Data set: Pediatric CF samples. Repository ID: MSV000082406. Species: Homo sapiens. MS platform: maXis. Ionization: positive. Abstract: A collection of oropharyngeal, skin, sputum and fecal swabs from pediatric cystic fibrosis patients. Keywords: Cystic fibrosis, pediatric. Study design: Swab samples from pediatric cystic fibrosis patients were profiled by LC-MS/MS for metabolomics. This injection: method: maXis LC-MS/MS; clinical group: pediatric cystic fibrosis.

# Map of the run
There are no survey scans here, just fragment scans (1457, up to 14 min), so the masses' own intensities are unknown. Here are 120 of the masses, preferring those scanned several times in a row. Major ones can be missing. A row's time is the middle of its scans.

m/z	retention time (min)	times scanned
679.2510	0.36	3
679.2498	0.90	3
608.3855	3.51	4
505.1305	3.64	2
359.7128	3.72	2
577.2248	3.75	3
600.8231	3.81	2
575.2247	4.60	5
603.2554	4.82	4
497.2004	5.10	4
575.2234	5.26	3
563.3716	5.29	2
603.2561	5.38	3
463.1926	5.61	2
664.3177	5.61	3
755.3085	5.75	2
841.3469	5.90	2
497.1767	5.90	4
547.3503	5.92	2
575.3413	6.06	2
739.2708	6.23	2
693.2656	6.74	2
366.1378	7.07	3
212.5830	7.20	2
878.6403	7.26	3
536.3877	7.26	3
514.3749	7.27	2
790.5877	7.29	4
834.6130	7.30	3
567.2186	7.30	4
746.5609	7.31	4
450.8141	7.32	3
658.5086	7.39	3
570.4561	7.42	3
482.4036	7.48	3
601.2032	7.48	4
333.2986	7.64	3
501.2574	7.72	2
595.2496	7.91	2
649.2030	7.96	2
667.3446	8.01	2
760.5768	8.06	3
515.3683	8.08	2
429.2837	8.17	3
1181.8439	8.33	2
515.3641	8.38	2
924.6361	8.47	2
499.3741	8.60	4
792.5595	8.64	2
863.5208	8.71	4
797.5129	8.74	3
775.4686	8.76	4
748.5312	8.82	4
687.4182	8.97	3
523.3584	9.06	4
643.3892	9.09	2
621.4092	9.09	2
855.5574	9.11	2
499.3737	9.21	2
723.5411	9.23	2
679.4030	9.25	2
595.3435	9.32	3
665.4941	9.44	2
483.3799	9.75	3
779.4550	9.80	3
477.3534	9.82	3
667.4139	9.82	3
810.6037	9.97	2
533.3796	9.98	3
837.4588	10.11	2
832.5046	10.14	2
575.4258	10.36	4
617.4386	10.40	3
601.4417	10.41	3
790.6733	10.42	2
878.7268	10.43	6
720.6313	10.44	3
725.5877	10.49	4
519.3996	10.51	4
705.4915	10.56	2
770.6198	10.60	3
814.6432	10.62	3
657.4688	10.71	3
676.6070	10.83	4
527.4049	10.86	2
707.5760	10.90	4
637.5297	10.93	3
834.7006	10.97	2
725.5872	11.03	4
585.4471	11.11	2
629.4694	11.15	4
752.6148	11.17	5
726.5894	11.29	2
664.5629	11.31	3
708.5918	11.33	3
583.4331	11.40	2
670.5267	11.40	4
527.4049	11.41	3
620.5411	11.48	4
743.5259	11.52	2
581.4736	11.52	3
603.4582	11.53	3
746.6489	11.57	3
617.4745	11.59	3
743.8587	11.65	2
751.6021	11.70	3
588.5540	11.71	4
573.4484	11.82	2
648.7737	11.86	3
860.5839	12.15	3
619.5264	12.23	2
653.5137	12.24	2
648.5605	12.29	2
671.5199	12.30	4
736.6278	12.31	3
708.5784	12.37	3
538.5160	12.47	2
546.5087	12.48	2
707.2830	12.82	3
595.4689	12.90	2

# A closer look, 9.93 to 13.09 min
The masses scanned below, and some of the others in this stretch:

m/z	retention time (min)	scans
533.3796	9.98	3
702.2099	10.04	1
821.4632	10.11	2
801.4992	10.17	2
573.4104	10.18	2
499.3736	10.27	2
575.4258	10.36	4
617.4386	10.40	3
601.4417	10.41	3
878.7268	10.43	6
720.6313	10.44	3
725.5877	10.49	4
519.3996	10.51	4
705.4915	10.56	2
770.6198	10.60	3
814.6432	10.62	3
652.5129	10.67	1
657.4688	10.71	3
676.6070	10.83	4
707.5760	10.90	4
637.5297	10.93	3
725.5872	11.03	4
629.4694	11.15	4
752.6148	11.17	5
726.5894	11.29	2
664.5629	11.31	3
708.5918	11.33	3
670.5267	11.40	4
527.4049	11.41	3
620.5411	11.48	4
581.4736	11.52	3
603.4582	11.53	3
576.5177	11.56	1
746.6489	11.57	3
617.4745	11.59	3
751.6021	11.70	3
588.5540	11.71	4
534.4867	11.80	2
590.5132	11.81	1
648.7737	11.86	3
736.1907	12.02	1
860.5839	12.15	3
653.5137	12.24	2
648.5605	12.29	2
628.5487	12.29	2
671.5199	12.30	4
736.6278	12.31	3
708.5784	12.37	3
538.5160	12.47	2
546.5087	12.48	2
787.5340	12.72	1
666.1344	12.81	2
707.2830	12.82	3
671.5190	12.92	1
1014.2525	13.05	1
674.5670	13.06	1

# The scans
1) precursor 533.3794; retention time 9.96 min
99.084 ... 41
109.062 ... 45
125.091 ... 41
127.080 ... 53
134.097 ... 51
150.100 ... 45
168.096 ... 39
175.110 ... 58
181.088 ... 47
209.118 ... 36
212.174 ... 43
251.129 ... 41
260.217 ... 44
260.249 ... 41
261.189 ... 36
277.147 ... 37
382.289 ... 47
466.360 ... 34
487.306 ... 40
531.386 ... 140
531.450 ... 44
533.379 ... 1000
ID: Tentative composition C30H54NaO6+. This scan alone may not settle the call.

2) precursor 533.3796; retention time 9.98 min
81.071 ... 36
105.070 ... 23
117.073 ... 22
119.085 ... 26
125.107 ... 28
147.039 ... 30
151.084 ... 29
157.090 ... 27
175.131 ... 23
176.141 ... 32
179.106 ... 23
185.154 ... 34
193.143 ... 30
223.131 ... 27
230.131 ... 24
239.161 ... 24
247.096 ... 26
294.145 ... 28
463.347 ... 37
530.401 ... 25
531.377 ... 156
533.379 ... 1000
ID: Tentative composition C30H54NaO6+. This scan alone may not settle the call.

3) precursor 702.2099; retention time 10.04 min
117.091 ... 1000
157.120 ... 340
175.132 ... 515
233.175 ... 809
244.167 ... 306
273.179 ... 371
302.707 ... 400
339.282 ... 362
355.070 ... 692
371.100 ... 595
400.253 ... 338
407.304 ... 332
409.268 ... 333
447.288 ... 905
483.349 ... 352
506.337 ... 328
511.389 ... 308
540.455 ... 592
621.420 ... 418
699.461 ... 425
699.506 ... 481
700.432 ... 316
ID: Reads as siloxane background ion. This scan alone may not settle the call.

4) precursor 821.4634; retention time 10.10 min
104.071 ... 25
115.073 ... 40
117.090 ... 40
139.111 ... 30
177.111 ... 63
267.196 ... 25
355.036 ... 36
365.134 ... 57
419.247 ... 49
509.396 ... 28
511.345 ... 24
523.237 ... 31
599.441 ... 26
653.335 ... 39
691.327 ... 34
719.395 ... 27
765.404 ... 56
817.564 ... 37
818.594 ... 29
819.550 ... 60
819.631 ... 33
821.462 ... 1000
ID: Tentative composition C42H70NaO14+. This scan alone may not settle the call.
Peak formulas, by exact mass: m/z 821.462 C42H70NaO14+ precursor; m/z 765.404 C38H62NaO14+ loss of C4H8; m/z 691.327 C34H52NaO13+ loss of C8H18O; m/z 511.345 C25H51O10+; m/z 177.111 C8H17O4+; m/z 139.111 C9H15O+; m/z 117.090 C6H13O2+

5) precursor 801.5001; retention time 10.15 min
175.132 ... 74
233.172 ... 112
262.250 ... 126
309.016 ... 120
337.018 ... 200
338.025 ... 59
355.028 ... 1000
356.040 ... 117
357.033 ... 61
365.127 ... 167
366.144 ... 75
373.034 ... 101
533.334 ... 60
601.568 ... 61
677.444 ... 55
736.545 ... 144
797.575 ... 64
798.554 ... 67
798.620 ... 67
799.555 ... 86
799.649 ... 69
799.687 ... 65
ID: Tentative composition C42H73O14+. This ion alone may not settle the call.
Peak formulas, by exact mass: m/z 677.444 C35H65O12+ loss of C7H8O2; m/z 365.127 C11H25O13+; m/z 355.028 C14H11O11+; m/z 337.018 C14H9O10+; m/z 175.132 C9H19O3+

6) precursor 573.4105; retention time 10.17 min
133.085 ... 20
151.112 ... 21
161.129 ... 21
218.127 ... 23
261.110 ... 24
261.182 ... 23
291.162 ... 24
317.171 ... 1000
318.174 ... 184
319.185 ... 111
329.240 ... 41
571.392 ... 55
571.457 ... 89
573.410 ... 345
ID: Ion C33H58NaO6+, likely [M+Na]+ of C33H58O6; structure open.
Peak formulas, by exact mass: m/z 573.410 C33H58NaO6+ precursor; m/z 317.171 C17H26NaO4+

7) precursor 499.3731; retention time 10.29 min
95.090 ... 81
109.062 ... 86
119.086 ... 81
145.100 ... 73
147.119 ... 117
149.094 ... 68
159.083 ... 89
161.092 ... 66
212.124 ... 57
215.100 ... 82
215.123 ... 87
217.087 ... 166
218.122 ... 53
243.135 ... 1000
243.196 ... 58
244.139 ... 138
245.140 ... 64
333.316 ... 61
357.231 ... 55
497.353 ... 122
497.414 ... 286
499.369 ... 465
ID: Tentative composition C30H52NaO4+.
Peak formulas, by exact mass: m/z 499.369 C30H52NaO4+ precursor; m/z 243.135 C14H20NaO2+; m/z 149.094 C8H14NaO+; m/z 145.100 C11H13+; m/z 119.086 C9H11+; m/z 109.062 C5H10NaO+
Chance of each structure for C30H52O4 [M+Na]+: CCC=CCC=CCC=CCCCCCC(=O)OC(CCCCCC)CCCCCCC(=O)O (7%); 3-[(10Z,13Z,16Z)-docosa-10,13,16-trienoyl]oxyoctanoic acid, CCCCCC=CCC=CCC=CCCCCCCCCC(=O)OC(CCCCC)CC(=O)O (4%); 3-[(6Z,9Z,12Z)-octadeca-6,9,12-trienoyl]oxydodecanoic acid, CCCCCC=CCC=CCC=CCCCCC(=O)OC(CCCCCCCCC)CC(=O)O (4%); not listed (85%)

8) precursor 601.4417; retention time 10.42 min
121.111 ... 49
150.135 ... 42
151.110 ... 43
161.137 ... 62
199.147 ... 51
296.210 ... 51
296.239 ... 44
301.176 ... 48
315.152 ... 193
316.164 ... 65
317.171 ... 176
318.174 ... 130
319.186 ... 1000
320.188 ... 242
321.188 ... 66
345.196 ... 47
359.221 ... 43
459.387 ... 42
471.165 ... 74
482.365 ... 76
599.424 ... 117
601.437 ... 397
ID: Formula only (level 4): C31H58F2N6OS, [M+H]+.
Peak formulas, by exact mass: m/z 601.437 C31H59F2N6OS+ precursor; m/z 359.221 C20H33F2OS+; m/z 316.164 C15H24F2N3S+; m/z 315.152 C18H23N2OS+; m/z 296.210 C19H26N3+

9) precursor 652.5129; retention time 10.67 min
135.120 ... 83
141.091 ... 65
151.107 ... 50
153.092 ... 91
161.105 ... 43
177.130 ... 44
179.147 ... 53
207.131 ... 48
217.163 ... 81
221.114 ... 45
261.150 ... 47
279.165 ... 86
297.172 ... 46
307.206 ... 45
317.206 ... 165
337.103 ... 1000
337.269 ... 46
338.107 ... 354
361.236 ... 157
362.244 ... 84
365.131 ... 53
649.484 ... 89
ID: Fragments with one fitting formula: 151.107 C5H15N2O3+, 141.091 C8H13O2+.

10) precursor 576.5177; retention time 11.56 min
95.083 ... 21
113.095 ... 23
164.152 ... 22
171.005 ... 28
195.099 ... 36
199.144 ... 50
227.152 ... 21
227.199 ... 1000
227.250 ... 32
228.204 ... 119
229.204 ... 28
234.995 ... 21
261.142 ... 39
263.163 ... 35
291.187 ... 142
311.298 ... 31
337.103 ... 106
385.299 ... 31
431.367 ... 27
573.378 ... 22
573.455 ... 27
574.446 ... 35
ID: Ion C33H70NO6+, likely [M+NH4]+ of C33H66O6; structure open. Class: Fatty Acyls.
Peak formulas, by exact mass: m/z 227.199 C14H27O2+
Chance of each structure for C33H66O6 [M+NH4]+: 2-[2-[2-(2-tridecoxyethoxy)ethoxy]ethoxy]ethyl dodecanoate, CCCCCCCCCCCCCOCCOCCOCCOCCOC(=O)CCCCCCCCCCC (51%); not listed (49%)

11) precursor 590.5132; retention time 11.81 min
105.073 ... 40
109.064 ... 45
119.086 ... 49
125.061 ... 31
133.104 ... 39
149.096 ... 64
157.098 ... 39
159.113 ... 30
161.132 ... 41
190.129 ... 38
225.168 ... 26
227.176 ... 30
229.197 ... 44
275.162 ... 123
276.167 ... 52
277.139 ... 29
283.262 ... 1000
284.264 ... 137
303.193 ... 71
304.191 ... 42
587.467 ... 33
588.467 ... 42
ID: Formula candidates: C37H68NO4+ 0.77. If right, neutral C37H64O4, [M+NH4]+. Assuming C37H68NO4+: assigned ions: 303.193 C19H27O3+, 283.262 C18H35O2+, 275.162 C17H23O3+, 161.132 C12H17+, 149.096 C10H13O+, 109.064 C7H9O+.

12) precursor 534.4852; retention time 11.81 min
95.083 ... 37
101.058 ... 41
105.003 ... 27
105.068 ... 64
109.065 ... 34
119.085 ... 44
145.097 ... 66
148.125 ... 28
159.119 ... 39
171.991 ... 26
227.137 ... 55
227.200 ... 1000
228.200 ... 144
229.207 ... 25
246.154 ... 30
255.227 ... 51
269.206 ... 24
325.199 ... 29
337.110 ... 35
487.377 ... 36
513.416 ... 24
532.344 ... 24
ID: Fragments with one fitting formula: 145.097 C6H13N2O2+. Formula candidates: C34H64NO3+ 0.20.

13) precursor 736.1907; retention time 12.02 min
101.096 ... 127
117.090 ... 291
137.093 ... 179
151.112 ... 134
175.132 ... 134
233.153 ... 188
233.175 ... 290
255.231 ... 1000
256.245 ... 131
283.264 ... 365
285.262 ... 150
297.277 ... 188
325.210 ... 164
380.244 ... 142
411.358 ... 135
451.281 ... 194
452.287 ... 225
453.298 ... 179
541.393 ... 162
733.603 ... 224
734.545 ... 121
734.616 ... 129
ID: Fragments with one fitting formula: 151.112 C10H15O+, 101.096 C6H13O+.

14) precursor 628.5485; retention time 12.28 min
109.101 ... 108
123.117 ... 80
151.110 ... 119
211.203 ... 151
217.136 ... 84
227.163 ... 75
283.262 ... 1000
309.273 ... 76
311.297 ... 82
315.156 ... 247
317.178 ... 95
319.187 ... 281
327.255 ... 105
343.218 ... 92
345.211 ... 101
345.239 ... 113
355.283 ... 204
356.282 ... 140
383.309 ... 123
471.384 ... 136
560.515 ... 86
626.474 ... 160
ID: Ion C37H74NO6+, likely [M+NH4]+ of C37H70O6; structure open.

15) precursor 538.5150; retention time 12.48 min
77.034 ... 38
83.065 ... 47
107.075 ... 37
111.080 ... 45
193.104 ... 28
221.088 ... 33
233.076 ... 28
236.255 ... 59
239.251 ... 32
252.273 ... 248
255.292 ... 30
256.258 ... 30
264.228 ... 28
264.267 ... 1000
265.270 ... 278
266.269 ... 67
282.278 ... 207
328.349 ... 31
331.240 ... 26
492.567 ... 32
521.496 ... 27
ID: Cer 18:1;O2/16:0, C34H67NO3, [M+H]+; ceramide by its class-specific fragments.
Peak formulas, by exact mass: m/z 282.278 C18H36NO+; m/z 264.267 C18H34N+; m/z 111.080 C7H11O+

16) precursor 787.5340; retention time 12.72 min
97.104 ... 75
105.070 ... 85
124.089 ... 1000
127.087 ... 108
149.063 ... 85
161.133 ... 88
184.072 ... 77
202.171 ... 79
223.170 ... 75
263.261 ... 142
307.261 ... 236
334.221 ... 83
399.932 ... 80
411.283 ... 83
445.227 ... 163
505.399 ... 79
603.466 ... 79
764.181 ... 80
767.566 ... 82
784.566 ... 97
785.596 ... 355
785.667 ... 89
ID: Fragments with one fitting formula: 161.133 C12H17+, 127.087 C6H11N2O+, 105.070 C8H9+.

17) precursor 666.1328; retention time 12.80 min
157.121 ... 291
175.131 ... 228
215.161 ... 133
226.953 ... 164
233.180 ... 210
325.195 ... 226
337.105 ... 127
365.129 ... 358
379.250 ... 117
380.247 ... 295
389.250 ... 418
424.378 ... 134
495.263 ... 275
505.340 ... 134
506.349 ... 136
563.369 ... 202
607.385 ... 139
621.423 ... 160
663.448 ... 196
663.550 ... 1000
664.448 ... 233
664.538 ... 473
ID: Not annotated.

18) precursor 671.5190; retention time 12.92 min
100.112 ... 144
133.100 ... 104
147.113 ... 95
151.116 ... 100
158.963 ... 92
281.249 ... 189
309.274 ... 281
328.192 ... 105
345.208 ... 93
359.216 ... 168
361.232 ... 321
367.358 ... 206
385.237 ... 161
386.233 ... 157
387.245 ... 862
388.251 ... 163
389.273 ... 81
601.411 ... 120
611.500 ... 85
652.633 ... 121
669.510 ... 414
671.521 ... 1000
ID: Fragments with one fitting formula: 133.100 C10H13+, 100.112 C6H14N+.

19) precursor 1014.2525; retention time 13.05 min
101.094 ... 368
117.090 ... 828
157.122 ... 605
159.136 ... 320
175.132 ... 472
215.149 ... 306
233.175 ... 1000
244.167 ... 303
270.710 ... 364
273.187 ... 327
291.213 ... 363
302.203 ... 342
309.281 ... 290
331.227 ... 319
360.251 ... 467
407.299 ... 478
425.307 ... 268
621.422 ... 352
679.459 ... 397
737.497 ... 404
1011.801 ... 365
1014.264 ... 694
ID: Fragments with one fitting formula: 157.122 C9H17O2+.

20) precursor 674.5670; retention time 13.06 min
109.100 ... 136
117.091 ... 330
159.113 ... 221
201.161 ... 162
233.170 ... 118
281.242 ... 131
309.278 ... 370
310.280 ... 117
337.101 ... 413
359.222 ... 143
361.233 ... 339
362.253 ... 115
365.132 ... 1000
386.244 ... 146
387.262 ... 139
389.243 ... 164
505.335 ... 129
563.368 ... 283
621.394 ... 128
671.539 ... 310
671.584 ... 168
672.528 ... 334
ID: Fragments with one fitting formula: 159.113 C7H15N2O2+, 117.091 C6H13O2+.

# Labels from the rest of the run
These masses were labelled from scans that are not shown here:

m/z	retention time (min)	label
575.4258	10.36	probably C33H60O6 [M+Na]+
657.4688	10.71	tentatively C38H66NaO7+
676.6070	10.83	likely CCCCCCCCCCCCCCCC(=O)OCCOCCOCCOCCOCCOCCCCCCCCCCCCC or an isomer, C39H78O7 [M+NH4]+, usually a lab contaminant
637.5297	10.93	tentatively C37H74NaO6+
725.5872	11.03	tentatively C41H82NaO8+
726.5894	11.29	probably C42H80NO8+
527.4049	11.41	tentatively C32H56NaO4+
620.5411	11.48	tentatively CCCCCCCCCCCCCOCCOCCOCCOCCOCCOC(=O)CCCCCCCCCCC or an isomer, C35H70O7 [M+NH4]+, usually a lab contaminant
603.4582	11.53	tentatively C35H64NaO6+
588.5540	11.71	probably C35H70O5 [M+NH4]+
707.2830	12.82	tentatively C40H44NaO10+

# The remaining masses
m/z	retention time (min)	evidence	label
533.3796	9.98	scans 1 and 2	tentatively C30H54NaO6+
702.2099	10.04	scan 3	probably a siloxane background ion
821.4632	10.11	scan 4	tentatively C42H70NaO14+
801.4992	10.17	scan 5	tentatively C42H73O14+
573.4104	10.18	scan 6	probably C33H58O6 [M+Na]+
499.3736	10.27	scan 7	tentatively C30H52NaO4+
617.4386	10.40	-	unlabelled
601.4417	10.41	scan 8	probably C31H58F2N6OS [M+H]+
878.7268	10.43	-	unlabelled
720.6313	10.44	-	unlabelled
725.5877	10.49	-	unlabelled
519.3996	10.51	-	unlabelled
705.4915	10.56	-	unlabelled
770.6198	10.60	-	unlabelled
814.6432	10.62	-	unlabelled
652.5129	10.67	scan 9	unlabelled
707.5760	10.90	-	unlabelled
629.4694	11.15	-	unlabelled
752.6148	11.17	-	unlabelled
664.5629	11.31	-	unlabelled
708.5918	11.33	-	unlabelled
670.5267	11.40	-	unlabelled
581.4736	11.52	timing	probably [M+Na]+ of the molecule that gives 576.5177 (C33H66O6)
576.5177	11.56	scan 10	probably C33H66O6 [M+NH4]+
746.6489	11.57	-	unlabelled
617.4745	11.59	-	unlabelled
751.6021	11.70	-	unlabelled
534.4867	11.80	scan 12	unlabelled
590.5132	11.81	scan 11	unlabelled
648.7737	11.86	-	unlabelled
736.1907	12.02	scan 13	unlabelled
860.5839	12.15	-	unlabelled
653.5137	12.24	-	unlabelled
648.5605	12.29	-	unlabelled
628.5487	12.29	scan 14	probably C37H70O6 [M+NH4]+
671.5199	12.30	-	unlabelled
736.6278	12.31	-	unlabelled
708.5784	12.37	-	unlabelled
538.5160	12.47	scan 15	Cer 18:1;O2/16:0, C34H67NO3 [M+H]+
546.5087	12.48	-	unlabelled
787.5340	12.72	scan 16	unlabelled
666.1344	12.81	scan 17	unlabelled
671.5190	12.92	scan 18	unlabelled
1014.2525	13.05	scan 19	unlabelled
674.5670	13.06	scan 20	unlabelled

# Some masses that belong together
- At 11.56 min, 2 masses probably come from one molecule, C33H66O6: 576.5177 [M+NH4]+ and 581.4736 [M+Na]+.